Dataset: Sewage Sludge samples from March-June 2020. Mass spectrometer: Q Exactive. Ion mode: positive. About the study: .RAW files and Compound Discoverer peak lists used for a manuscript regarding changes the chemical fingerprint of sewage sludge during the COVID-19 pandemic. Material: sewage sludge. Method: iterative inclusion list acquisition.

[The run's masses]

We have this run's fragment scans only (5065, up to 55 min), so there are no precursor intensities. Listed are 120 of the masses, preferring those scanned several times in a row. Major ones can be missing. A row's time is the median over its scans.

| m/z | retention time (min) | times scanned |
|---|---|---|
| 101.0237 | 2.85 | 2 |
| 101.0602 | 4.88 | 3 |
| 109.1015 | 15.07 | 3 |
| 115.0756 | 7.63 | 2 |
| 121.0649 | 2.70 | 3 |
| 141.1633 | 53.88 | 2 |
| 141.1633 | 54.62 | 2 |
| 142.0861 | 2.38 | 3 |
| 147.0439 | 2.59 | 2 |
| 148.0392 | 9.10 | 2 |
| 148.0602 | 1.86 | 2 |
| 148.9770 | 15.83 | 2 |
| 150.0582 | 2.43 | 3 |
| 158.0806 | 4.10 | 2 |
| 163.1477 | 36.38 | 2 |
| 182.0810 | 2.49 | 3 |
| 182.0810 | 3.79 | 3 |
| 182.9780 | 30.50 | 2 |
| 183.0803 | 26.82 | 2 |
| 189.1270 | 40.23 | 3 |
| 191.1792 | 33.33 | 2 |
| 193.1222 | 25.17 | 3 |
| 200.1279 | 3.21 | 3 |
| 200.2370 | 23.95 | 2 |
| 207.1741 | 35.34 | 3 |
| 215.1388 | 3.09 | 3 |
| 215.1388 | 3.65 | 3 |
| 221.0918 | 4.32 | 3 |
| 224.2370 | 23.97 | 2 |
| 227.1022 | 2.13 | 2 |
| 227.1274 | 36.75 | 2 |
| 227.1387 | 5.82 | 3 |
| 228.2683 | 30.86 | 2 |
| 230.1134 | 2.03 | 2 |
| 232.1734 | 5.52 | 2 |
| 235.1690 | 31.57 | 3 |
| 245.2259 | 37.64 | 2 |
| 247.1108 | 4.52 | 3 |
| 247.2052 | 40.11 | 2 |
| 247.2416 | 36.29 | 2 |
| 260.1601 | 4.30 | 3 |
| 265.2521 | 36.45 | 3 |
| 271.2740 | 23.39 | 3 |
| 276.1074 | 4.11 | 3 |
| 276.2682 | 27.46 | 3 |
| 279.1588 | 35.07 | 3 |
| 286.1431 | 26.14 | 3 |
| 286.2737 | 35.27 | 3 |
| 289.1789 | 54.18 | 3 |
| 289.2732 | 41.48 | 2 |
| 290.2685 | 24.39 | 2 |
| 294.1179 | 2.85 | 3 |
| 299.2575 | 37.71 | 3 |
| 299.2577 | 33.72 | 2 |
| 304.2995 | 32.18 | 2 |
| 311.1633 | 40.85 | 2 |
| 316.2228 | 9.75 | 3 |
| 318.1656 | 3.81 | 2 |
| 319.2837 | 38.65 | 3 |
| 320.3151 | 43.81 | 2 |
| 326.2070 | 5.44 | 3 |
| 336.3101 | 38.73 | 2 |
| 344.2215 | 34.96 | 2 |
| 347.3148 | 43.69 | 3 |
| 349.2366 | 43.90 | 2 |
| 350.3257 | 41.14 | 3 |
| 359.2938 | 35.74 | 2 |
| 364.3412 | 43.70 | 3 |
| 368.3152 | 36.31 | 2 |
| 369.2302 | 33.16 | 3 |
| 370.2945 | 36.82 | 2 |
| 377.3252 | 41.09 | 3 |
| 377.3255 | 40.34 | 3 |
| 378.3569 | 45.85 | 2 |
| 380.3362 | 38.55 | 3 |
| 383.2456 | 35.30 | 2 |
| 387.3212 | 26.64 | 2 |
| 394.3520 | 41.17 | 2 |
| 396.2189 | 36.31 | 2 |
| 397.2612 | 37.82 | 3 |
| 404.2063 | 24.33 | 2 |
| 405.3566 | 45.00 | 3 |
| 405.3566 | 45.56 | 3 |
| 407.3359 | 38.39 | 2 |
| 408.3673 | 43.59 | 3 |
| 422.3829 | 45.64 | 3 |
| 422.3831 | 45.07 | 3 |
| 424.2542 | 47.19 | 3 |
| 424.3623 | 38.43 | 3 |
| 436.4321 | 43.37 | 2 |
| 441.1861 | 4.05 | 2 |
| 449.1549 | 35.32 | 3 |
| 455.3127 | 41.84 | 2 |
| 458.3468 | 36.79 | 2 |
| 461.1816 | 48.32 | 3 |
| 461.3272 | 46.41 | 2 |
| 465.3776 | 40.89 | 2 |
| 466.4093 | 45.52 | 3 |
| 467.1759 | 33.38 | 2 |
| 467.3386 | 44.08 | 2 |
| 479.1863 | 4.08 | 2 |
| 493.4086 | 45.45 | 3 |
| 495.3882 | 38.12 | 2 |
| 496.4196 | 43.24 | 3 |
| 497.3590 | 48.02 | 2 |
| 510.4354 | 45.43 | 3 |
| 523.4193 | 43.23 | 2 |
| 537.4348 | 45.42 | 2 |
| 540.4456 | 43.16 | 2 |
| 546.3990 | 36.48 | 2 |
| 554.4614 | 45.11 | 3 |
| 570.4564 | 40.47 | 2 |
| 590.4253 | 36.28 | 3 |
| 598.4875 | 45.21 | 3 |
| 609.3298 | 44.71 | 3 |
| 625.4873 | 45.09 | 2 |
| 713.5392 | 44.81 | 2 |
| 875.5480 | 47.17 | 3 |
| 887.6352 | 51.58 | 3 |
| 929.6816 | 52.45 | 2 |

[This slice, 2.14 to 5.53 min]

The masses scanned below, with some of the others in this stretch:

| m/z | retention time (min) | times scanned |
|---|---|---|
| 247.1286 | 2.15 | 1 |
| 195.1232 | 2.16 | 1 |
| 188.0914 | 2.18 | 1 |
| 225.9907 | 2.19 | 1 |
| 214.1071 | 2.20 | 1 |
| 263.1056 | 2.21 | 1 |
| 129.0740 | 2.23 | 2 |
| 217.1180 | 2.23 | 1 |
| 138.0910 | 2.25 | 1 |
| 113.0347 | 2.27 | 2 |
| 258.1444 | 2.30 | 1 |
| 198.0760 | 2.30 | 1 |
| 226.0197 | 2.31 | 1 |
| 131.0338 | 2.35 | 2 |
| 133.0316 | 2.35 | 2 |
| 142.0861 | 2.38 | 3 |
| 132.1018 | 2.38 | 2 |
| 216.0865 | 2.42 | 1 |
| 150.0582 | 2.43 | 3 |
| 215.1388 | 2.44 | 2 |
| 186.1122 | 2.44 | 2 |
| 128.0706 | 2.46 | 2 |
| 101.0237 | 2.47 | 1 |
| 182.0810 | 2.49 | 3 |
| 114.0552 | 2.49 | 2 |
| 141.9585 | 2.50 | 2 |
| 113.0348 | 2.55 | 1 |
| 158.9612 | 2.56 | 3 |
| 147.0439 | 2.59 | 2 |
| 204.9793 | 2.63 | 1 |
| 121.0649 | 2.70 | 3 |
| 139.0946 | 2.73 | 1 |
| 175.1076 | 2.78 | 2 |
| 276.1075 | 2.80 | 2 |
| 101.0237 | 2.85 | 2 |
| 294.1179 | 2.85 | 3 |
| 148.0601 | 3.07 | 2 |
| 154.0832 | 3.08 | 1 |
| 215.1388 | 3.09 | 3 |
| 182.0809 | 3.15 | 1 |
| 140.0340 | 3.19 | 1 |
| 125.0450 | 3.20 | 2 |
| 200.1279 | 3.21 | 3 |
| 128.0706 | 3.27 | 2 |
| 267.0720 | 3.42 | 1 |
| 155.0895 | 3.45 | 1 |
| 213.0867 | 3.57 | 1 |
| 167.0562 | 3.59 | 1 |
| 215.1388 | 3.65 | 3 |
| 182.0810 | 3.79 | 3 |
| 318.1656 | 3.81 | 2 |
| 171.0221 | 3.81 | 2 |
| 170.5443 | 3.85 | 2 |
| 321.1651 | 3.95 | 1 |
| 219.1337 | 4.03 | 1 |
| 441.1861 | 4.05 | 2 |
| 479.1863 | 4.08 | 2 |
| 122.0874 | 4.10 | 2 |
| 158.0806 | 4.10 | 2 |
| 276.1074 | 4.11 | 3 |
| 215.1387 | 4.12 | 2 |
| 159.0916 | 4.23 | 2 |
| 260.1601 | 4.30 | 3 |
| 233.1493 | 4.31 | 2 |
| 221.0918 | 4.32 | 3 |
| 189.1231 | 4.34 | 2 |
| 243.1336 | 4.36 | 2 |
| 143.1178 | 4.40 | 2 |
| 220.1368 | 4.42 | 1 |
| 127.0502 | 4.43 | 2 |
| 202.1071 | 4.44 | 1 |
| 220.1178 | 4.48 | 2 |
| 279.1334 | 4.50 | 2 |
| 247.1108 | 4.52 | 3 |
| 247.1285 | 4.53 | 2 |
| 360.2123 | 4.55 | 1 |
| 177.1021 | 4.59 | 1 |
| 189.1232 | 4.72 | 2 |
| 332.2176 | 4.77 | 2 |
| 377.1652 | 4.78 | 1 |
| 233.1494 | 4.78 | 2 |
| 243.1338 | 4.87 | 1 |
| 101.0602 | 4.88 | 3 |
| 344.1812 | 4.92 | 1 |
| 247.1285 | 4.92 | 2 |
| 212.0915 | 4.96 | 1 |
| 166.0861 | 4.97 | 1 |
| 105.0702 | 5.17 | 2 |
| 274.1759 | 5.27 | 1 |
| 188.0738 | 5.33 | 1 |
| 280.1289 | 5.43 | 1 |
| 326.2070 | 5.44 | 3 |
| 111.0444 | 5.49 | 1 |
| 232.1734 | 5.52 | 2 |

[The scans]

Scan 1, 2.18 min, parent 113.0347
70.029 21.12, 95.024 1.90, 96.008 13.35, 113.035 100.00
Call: [M+H]+ of C4H4N2O2, probably Uracil, O=c1cc[nH]c(=O)[nH]1. Estimated probability 0.80.
Chance of each structure for C4H4N2O2 [M+H]+: Uracil, O=c1cc[nH]c(=O)[nH]1, p=0.80 | other, p=0.20
Peak assignments: 113.035: C4H5N2O2+ (precursor) | 96.008: C4H2NO2+ (loss of NH3) | 95.024: C4H3N2O+ (loss of H2O) | 70.029: C3H4NO+ (loss of HNCO)

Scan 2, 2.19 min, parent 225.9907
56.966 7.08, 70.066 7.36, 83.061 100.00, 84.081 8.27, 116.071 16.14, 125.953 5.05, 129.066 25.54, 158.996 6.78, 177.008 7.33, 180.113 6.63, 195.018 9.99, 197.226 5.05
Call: Formula: undetermined. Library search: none.

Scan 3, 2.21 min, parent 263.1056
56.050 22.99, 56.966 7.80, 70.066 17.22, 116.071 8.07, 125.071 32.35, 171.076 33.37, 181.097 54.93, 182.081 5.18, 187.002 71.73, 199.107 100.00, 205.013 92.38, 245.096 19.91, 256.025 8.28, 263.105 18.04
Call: Ion C10H19N2O4S+, likely [M+H]+ of C10H18N2O4S; structure open. Estimated probability 0.95.
Chance of each structure for C10H18N2O4S [M+H]+: CS(=O)CCC(N)C(=O)N1CCCC1C(=O)O (in silico), p=0.17 | other, p=0.83
Peak assignments: 263.105: C10H19N2O4S+ (precursor) | 245.096: C10H17N2O3S+ (loss of H2O) | 199.107: C9H15N2O3+ (loss of CH4OS) | 182.081: C9H12NO3+ | 181.097: C9H13N2O2+ | 171.076: C7H11N2O3+ (loss of C3H8OS) | 125.071: C6H9N2O+ | 116.071: C5H10NO2+ | 70.066: C4H8N+ | 56.050: C3H6N+

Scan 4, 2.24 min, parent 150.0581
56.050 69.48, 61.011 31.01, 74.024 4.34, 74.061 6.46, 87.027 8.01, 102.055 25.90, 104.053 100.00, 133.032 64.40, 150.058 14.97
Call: C5H11NO2S, seen as [M+H]+. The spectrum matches Methionine, CSCCC(N)C(=O)O (MSI level 2). No standard was run, so an isomer is possible.
Peak assignments: 150.058: C5H12NO2S+ (precursor) | 133.032: C5H9O2S+ (loss of NH3) | 104.053: C4H10NS+ (loss of CH2O2) | 102.055: C4H8NO2+ (loss of CH4S) | 87.027: C4H7S+ (loss of CH5NO2) | 74.061: C3H8NO+ (loss of C2H4OS) | 74.024: C2H4NO2+ (loss of C3H8S) | 61.011: C2H5S+ (loss of C3H7NO2) | 56.050: C3H6N+ (loss of C2H6O2S)

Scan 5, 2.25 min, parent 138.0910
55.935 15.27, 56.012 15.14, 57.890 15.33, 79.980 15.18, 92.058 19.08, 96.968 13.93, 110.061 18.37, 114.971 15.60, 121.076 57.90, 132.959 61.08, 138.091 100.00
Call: Ion C8H12NO+, likely [M+H]+ of C8H11NO; structure open.

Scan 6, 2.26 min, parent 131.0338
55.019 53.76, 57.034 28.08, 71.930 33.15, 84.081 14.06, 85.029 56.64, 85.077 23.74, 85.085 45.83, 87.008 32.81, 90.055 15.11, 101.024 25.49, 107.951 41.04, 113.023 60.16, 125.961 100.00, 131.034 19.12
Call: Neutral losses: H2O to 113.023, CH2O to 101.024, CH2O2 to 85.029, C2H2O3 to 57.034. Low-mass fragments fit 113.023 C5H5O3+, 101.024 C4H5O3+, 85.029 C4H5O2+. Formula: undetermined. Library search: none.

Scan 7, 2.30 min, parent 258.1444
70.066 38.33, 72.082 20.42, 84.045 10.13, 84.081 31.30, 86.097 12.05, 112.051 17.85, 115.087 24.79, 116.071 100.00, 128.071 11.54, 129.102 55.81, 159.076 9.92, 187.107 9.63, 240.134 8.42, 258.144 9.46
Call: Ion C11H20N3O4+, likely [M+H]+ of C11H19N3O4; structure open. Estimated probability 0.95.
Chance of each structure for C11H19N3O4 [M+H]+: Ala-Ala-Pro, CC(N)C(=O)NC(C)C(=O)N1CCCC1C(=O)O, p=0.15 | other, p=0.85
Peak assignments: 258.144: C11H20N3O4+ (precursor) | 240.134: C11H18N3O3+ (loss of H2O) | 159.076: C6H11N2O3+ (loss of C5H9NO) | 129.102: C6H13N2O+ | 128.071: C6H10NO2+ | 116.071: C5H10NO2+ | 115.087: C5H11N2O+ | 112.051: C4H6N3O+ | 86.097: C5H12N+ | 84.081: C5H10N+ | 84.045: C4H6NO+ | 72.082: C4H10N+ | 70.066: C4H8N+

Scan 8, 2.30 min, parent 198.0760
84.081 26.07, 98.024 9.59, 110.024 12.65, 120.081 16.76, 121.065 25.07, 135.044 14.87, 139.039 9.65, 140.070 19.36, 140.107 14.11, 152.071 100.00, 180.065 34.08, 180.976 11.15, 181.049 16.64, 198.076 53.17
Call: Composition C9H12NO4+; not identified further. Estimated probability 0.99.
Peak assignments: 198.076: C9H12NO4+ (precursor) | 181.049: C9H9O4+ (loss of NH3) | 180.065: C9H10NO3+ (loss of H2O) | 152.071: C8H10NO2+ (loss of CH2O2) | 140.070: C7H10NO2+ (loss of C2H2O2) | 139.039: C7H7O3+ (loss of C2H5NO) | 135.044: C8H7O2+ (loss of CH5NO2) | 121.065: C8H9O+ (loss of CH3NO3) | 120.081: C8H10N+ (loss of CH2O4) | 110.024: C5H4NO2+ (loss of C4H8O2) | 98.024: C4H4NO2+ | 84.081: C5H10N+

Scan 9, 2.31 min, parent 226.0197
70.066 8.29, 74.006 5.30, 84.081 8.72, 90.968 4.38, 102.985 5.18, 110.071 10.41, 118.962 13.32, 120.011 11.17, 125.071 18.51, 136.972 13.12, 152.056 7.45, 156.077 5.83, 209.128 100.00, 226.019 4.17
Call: Ion formula probably C6H12NO4S2+. The call may need more than this one scan. Much of the strong signal is not assigned to this ion.

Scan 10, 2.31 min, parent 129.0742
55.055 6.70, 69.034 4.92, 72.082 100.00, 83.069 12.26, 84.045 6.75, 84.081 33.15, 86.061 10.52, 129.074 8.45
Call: Neutral losses: CH2O2 to 83.069. Formula: undetermined. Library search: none.

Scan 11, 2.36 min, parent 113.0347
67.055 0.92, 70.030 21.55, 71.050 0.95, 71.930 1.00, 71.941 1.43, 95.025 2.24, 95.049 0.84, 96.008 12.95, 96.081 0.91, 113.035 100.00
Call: Tentatively Uracil, O=c1cc[nH]c(=O)[nH]1 (C4H4N2O2, [M+H]+). Estimated probability 0.62.
Chance of each structure for C4H4N2O2 [M+H]+: Uracil, O=c1cc[nH]c(=O)[nH]1, p=0.62 | other, p=0.38
Peak assignments: 113.035: C4H5N2O2+ (precursor) | 96.008: C4H2NO2+ (loss of NH3) | 95.025: C4H3N2O+ (loss of H2O) | 70.030: C3H4NO+ (loss of HNCO)

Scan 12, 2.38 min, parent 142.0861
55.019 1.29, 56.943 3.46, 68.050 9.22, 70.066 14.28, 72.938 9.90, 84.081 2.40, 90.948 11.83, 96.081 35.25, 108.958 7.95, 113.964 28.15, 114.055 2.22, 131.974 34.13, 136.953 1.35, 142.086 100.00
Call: Ion formula probably C7H12NO2+.

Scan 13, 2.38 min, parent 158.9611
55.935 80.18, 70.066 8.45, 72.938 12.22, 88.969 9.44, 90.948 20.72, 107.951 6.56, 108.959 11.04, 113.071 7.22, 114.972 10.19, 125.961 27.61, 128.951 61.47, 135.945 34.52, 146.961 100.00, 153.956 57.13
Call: Likely inorganic or metal-containing ion. Estimated probability 0.80.

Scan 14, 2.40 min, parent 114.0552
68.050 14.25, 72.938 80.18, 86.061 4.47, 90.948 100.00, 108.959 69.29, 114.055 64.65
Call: Ion formula probably C5H8NO2+. This scan alone may not settle the call. Much of the strong signal is not assigned to this ion.

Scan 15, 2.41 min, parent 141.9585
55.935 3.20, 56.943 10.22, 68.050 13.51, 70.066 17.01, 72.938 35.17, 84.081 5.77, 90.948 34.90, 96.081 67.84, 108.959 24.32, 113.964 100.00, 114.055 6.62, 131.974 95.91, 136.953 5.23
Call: Likely inorganic or metal-containing ion. Estimated probability 0.80.

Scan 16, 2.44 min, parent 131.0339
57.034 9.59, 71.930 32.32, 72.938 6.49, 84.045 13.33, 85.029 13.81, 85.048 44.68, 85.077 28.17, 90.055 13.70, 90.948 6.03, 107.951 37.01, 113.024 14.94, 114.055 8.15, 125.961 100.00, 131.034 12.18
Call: Ion formula probably C5H7O4+. Much of the strong signal is not assigned to this ion.

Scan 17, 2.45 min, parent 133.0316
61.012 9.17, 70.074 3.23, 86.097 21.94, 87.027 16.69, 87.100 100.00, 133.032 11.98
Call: This mass peaks at the same time as that of scan 4, and together they fit one molecule, C5H11NO2S, as [M+H]+ there and [M+H-NH3]+ here. Going by this scan only: Neutral losses: CH2O2 to 87.027. Formula: undetermined. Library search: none.

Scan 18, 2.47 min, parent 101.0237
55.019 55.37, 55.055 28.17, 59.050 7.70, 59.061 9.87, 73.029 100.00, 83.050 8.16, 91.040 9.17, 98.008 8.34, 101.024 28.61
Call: Neutral losses: CO to 73.029, CH2O2 to 55.019. Formula: undetermined. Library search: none.

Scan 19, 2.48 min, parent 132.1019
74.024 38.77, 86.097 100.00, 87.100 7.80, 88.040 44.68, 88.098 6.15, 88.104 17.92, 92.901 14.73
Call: Ion C6H14NO2+, likely [M+H]+ of C6H13NO2; structure open. Estimated probability 0.70.
Peak assignments: 88.040: C3H6NO2+ (loss of C3H8) | 86.097: C5H12N+ (loss of CH2O2) | 74.024: C2H4NO2+ (loss of C4H10)

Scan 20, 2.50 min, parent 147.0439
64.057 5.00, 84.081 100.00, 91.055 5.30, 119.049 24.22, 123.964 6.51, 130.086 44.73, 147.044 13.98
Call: Neutral losses: CO to 119.049. Low-mass fragments fit 91.055 C7H7+, 84.081 C5H10N+. Often a marker: 84.081 (lysine or pipecolate immonium); isomers are possible. Formula: undetermined. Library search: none.

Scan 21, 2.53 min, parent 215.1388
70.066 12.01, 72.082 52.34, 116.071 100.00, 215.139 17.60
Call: [M+H]+ of C10H18N2O3; probably Valylproline, CC(C)C(N)C(=O)N1CCCC1C(=O)O or a near isomer. Estimated probability 0.77.
Peak assignments: 215.139: C10H19N2O3+ (precursor) | 116.071: C5H10NO2+ (loss of C5H9NO) | 72.082: C4H10N+ | 70.066: C4H8N+

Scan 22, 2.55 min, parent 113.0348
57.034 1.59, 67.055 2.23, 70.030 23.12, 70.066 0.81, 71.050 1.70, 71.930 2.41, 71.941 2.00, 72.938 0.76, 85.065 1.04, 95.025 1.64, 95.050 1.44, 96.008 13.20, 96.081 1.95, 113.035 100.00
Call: Level 2: Uracil | C4H4N2O2 | [M+H]+ | O=c1cc[nH]c(=O)[nH]1.
Peak assignments: 113.035: C4H5N2O2+ (precursor) | 96.008: C4H2NO2+ (loss of NH3) | 95.025: C4H3N2O+ (loss of H2O) | 70.030: C3H4NO+ (loss of HNCO)

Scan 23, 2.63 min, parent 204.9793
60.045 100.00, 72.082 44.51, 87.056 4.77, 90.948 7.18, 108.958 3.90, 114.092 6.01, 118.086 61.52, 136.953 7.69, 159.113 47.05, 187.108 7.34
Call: Formula: undetermined. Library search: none.

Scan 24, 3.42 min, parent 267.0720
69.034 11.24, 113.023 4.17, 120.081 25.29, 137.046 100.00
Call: Ion C10H11N4O5+, likely [M+H]+ of C10H10N4O5; structure open. Estimated probability 0.96.
Chance of each structure for C10H10N4O5 [M+H]+: O=CC(CO)OC(C=O)n1cnc2c(=O)[nH]cnc21, p=0.08 | 3-hydroxy-5-(6-oxo-1H-purin-9-yl)oxolane-2-carboxylic acid, O=C(O)C1OC(n2cnc3c(=O)[nH]cnc32)CC1O (in silico), p=0.03 | other, p=0.89
Peak assignments: 120.081: C8H10N+ | 113.023: C5H5O3+ | 69.034: C4H5O+

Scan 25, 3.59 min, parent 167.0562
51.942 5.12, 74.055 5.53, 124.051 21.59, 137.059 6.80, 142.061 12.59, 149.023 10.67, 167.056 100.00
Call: Ion C6H7N4O2+, likely [M+H]+ of C6H6N4O2; structure open. Estimated probability 0.97.
Chance of each structure for C6H6N4O2 [M+H]+: 7-methylxanthine, Cn1cnc2nc(O)nc(O)c21, p=0.33 | 3-Methylxanthine, Cn1c(=O)[nH]c(=O)c2[nH]cnc21, p=0.13 | 1-methyl-7,9-dihydropurine-6,8-dione, Cn1cnc2[nH]c(=O)[nH]c2c1=O, p=0.09 | other, p=0.45
Peak assignments: 167.056: C6H7N4O2+ (precursor) | 124.051: C5H6N3O+ (loss of HNCO)

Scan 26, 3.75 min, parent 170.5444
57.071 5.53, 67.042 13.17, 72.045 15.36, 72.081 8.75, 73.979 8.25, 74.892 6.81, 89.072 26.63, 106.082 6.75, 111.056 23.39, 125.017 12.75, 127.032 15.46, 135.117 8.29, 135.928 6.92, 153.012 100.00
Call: Formula: undetermined. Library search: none.

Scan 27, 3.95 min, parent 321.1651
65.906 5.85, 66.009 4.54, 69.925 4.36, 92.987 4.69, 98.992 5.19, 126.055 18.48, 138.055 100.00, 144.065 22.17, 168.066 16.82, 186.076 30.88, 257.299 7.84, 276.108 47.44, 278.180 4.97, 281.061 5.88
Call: Composition C13H25N2O7+; not identified further. Estimated probability 1.00. Likely class: Organooxygen compounds.
Peak assignments: 276.108: C11H18NO7+ (loss of C2H7N) | 186.076: C8H12NO4+ | 168.066: C8H10NO3+ | 144.065: C6H10NO3+ | 138.055: C7H8NO2+ | 126.055: C6H8NO2+

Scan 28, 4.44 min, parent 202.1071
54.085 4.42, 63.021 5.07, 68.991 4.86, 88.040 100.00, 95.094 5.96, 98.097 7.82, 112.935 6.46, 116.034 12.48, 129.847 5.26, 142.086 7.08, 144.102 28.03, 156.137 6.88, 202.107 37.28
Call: Composition C9H16NO4+; not identified further. Estimated probability 1.00.
Peak assignments: 202.107: C9H16NO4+ (precursor) | 144.102: C7H14NO2+ (loss of C2H2O2) | 142.086: C7H12NO2+ (loss of C2H4O2) | 116.034: C4H6NO3+ (loss of C5H10O) | 98.097: C6H12N+ | 88.040: C3H6NO2+

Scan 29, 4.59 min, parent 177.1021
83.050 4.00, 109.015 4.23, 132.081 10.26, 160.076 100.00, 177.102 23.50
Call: Ion C10H13N2O+, likely [M+H]+ of C10H12N2O; structure open. Estimated probability 0.84.
Chance of each structure for C10H12N2O [M+H]+: CC1(C)NC(=O)c2ccccc2N1, p=0.07 | 4-Hydroxytryptamine, NCCc1c[nH]c2cccc(O)c12, p=0.06 | other, p=0.87
Peak assignments: 177.102: C10H13N2O+ (precursor) | 160.076: C10H10NO+ (loss of NH3) | 132.081: C9H10N+ (loss of CH3NO)

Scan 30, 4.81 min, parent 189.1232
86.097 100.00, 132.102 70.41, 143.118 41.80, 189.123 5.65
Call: Ion C8H17N2O3+, likely [M+H]+ of C8H16N2O3; structure open. Estimated probability 0.98.
Chance of each structure for C8H16N2O3 [M+H]+: Gly-Ile, CCC(C)C(NC(=O)CN)C(=O)O, p=0.16 | Gly-Leu, CC(C)CC(NC(=O)CN)C(=O)O, p=0.12 | other, p=0.72
Peak assignments: 189.123: C8H17N2O3+ (precursor) | 143.118: C7H15N2O+ (loss of CH2O2) | 132.102: C6H14NO2+ (loss of C2H3NO) | 86.097: C5H12N+

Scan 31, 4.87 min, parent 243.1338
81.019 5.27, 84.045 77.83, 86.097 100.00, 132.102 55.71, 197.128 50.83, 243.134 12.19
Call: Composition C11H19N2O4+; not identified further. Estimated probability 1.00. Likely class: Carboxylic acids and derivatives.
Peak assignments: 243.134: C11H19N2O4+ (precursor) | 197.128: C10H17N2O2+ (loss of CH2O2) | 132.102: C6H14NO2+ | 86.097: C5H12N+ | 84.045: C4H6NO+

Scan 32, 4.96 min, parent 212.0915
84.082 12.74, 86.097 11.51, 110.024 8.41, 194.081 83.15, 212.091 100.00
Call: Composition C10H14NO4+; not identified further. May be an in-source fragment. Estimated probability 0.98.
Peak assignments: 212.091: C10H14NO4+ (precursor) | 194.081: C10H12NO3+ (loss of H2O) | 110.024: C5H4NO2+ | 84.082: C5H10N+

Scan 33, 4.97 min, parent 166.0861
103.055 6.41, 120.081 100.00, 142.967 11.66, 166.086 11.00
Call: Composition C9H12NO2+; not identified further. May be an in-source fragment. Estimated probability 1.00.
Peak assignments: 166.086: C9H12NO2+ (precursor) | 120.081: C8H10N+ (loss of CH2O2) | 103.055: C8H7+ (loss of CH5NO2)

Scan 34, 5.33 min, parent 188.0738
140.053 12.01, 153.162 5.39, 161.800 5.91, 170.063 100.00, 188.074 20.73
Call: Ion C8H14NO2S+, likely [M+H]+ of C8H13NO2S; structure open. This scan alone may not settle the call. Estimated probability 0.86.
Peak assignments: 188.074: C8H14NO2S+ (precursor) | 170.063: C8H12NOS+ (loss of H2O) | 140.053: C7H10NS+ (loss of CH4O2)

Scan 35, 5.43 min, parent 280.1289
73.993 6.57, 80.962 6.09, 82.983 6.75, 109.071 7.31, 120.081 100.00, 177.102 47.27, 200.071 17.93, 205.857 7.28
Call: Ion C13H18N3O4+, likely [M+H]+ of C13H17N3O4; structure open. Estimated probability 0.94.
Chance of each structure for C13H17N3O4 [M+H]+: Gly-Phe-Gly, NCC(=O)NC(Cc1ccccc1)C(=O)NCC(=O)O, p=0.26 | other, p=0.74
Peak assignments: 200.071: C12H10NO2+ | 177.102: C10H13N2O+ | 120.081: C8H10N+

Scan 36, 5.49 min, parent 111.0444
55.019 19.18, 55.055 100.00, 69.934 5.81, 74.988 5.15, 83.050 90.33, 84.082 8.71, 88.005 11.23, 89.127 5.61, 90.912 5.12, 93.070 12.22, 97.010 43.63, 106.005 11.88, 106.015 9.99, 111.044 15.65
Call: Composition C6H7O2+; not identified further. May be an in-source fragment. Estimated probability 0.94.
Peak assignments: 111.044: C6H7O2+ (precursor) | 83.050: C5H7O+ (loss of CO) | 55.055: C4H7+ (loss of C2O2) | 55.019: C3H3O+ (loss of C3H4O)

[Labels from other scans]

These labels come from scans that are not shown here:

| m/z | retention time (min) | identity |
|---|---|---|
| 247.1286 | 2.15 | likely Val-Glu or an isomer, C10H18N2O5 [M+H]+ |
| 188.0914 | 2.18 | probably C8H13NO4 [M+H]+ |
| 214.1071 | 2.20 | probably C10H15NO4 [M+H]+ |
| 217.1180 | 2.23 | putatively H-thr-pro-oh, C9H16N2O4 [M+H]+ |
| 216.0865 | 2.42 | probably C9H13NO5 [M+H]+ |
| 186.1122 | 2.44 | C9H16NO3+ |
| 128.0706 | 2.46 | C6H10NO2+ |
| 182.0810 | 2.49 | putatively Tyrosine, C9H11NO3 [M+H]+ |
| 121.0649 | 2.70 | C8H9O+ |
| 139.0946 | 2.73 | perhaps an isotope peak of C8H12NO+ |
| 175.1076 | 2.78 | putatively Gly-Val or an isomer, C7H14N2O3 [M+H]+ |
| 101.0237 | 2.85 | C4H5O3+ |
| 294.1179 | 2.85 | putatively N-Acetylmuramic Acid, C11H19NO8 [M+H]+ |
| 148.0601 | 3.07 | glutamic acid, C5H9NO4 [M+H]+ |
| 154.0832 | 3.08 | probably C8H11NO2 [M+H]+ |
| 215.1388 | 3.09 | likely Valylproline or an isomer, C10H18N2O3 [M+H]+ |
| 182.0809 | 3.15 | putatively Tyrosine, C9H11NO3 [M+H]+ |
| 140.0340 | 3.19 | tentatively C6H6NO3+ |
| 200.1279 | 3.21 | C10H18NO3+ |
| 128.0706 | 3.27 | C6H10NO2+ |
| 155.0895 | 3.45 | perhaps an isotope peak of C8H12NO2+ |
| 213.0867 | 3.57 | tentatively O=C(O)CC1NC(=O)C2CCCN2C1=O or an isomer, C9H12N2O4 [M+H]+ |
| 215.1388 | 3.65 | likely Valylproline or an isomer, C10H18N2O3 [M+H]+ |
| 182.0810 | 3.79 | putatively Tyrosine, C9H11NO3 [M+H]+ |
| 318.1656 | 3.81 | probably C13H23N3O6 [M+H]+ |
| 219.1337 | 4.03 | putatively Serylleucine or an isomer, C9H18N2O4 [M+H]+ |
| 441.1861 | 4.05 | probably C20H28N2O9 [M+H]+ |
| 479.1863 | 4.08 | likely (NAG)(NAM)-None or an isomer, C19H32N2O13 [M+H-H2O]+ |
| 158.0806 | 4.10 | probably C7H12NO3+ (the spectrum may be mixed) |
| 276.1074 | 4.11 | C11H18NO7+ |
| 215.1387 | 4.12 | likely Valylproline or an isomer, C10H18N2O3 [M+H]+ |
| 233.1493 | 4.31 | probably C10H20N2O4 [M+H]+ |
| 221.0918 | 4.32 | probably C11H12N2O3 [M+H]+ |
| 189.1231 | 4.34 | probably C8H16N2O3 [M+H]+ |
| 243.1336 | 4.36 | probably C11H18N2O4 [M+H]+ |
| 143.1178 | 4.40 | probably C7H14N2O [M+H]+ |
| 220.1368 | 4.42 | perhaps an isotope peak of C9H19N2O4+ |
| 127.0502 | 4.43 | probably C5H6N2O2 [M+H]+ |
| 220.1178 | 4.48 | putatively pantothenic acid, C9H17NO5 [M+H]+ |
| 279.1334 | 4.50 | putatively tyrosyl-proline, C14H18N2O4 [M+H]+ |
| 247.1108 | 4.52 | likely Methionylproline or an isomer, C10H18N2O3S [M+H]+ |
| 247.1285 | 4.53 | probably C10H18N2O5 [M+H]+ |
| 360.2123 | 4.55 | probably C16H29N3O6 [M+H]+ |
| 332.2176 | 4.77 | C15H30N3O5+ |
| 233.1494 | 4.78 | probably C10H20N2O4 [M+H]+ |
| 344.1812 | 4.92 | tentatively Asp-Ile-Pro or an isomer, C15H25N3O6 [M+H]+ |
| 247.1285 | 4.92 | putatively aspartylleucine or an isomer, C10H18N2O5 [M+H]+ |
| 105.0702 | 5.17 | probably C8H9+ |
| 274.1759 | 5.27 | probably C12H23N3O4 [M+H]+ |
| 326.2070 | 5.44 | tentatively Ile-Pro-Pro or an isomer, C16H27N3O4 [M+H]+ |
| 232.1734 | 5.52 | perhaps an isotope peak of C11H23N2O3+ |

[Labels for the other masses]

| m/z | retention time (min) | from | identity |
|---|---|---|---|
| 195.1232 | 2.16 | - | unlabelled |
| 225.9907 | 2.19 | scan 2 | unlabelled |
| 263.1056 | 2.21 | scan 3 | probably C10H18N2O4S [M+H]+ |
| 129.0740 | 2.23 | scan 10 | unlabelled |
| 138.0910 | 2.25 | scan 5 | probably C8H11NO [M+H]+ |
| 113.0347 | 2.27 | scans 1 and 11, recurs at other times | likely Uracil, C4H4N2O2 [M+H]+ (perhaps background, or a peak's tail) |
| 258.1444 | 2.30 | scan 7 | probably C11H19N3O4 [M+H]+ |
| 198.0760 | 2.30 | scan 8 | C9H12NO4+ |
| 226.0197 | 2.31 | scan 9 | tentatively C6H12NO4S2+ (the spectrum may be mixed) |
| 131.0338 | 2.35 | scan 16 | tentatively C5H7O4+ (the spectrum may be mixed) |
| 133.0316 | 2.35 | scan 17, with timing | probably [M+H-NH3]+ of the molecule that gives 150.0582 (putatively Methionine) |
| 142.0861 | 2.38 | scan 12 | tentatively C7H12NO2+ |
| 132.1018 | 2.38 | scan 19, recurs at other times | probably C6H13NO2 [M+H]+ (perhaps background, or a peak's tail) |
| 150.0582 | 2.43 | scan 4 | putatively Methionine, C5H11NO2S [M+H]+ |
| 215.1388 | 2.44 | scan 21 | likely Valylproline or an isomer, C10H18N2O3 [M+H]+ |
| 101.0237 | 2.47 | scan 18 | unlabelled |
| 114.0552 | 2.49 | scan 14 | tentatively C5H8NO2+ (the spectrum may be mixed) |
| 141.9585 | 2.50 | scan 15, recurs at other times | probably an inorganic or metal-containing ion (perhaps background, or a peak's tail) |
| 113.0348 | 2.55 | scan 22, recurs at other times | putatively Uracil, C4H4N2O2 [M+H]+ (perhaps background, or a peak's tail) |
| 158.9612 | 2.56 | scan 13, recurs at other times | probably an inorganic or metal-containing ion (perhaps background, or a peak's tail) |
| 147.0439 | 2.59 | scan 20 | unlabelled |
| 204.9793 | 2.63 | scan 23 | unlabelled |
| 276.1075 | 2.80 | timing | probably [M+H-H2O]+ of the molecule that gives 294.1179 (putatively N-Acetylmuramic Acid) |
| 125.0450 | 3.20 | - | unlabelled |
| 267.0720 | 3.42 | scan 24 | probably C10H10N4O5 [M+H]+ |
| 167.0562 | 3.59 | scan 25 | probably C6H6N4O2 [M+H]+ |
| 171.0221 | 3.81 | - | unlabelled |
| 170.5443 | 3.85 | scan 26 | unlabelled |
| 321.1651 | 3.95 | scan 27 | C13H25N2O7+ |
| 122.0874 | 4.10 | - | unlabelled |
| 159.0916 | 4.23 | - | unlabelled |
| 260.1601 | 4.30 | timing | probably [M+NH4]+ of the molecule that gives 243.1336 (C11H18N2O4) |
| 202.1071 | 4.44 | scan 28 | C9H16NO4+ |
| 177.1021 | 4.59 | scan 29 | probably C10H12N2O [M+H]+ |
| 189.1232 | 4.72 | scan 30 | probably C8H16N2O3 [M+H]+ |
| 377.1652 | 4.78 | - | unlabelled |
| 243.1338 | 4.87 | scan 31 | C11H19N2O4+ |
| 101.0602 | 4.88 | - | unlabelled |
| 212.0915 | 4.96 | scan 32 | C10H14NO4+ |
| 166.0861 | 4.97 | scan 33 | C9H12NO2+ |
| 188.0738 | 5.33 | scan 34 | probably C8H13NO2S [M+H]+ |
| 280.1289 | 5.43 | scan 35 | probably C13H17N3O4 [M+H]+ |
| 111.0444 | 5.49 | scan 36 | probably C6H7O2+ |

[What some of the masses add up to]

- At 2.43 min, 2 masses probably come from one molecule, putatively Methionine (C5H11NO2S): 150.0582 [M+H]+ and 133.0316 [M+H-NH3]+.
- At 2.85 min, 2 masses probably come from one molecule, putatively N-Acetylmuramic Acid (C11H19NO8): 294.1179 [M+H]+ and 276.1075 [M+H-H2O]+.
- At 4.36 min, 2 masses probably come from one molecule, C11H18N2O4: 243.1336 [M+H]+ and 260.1601 [M+NH4]+.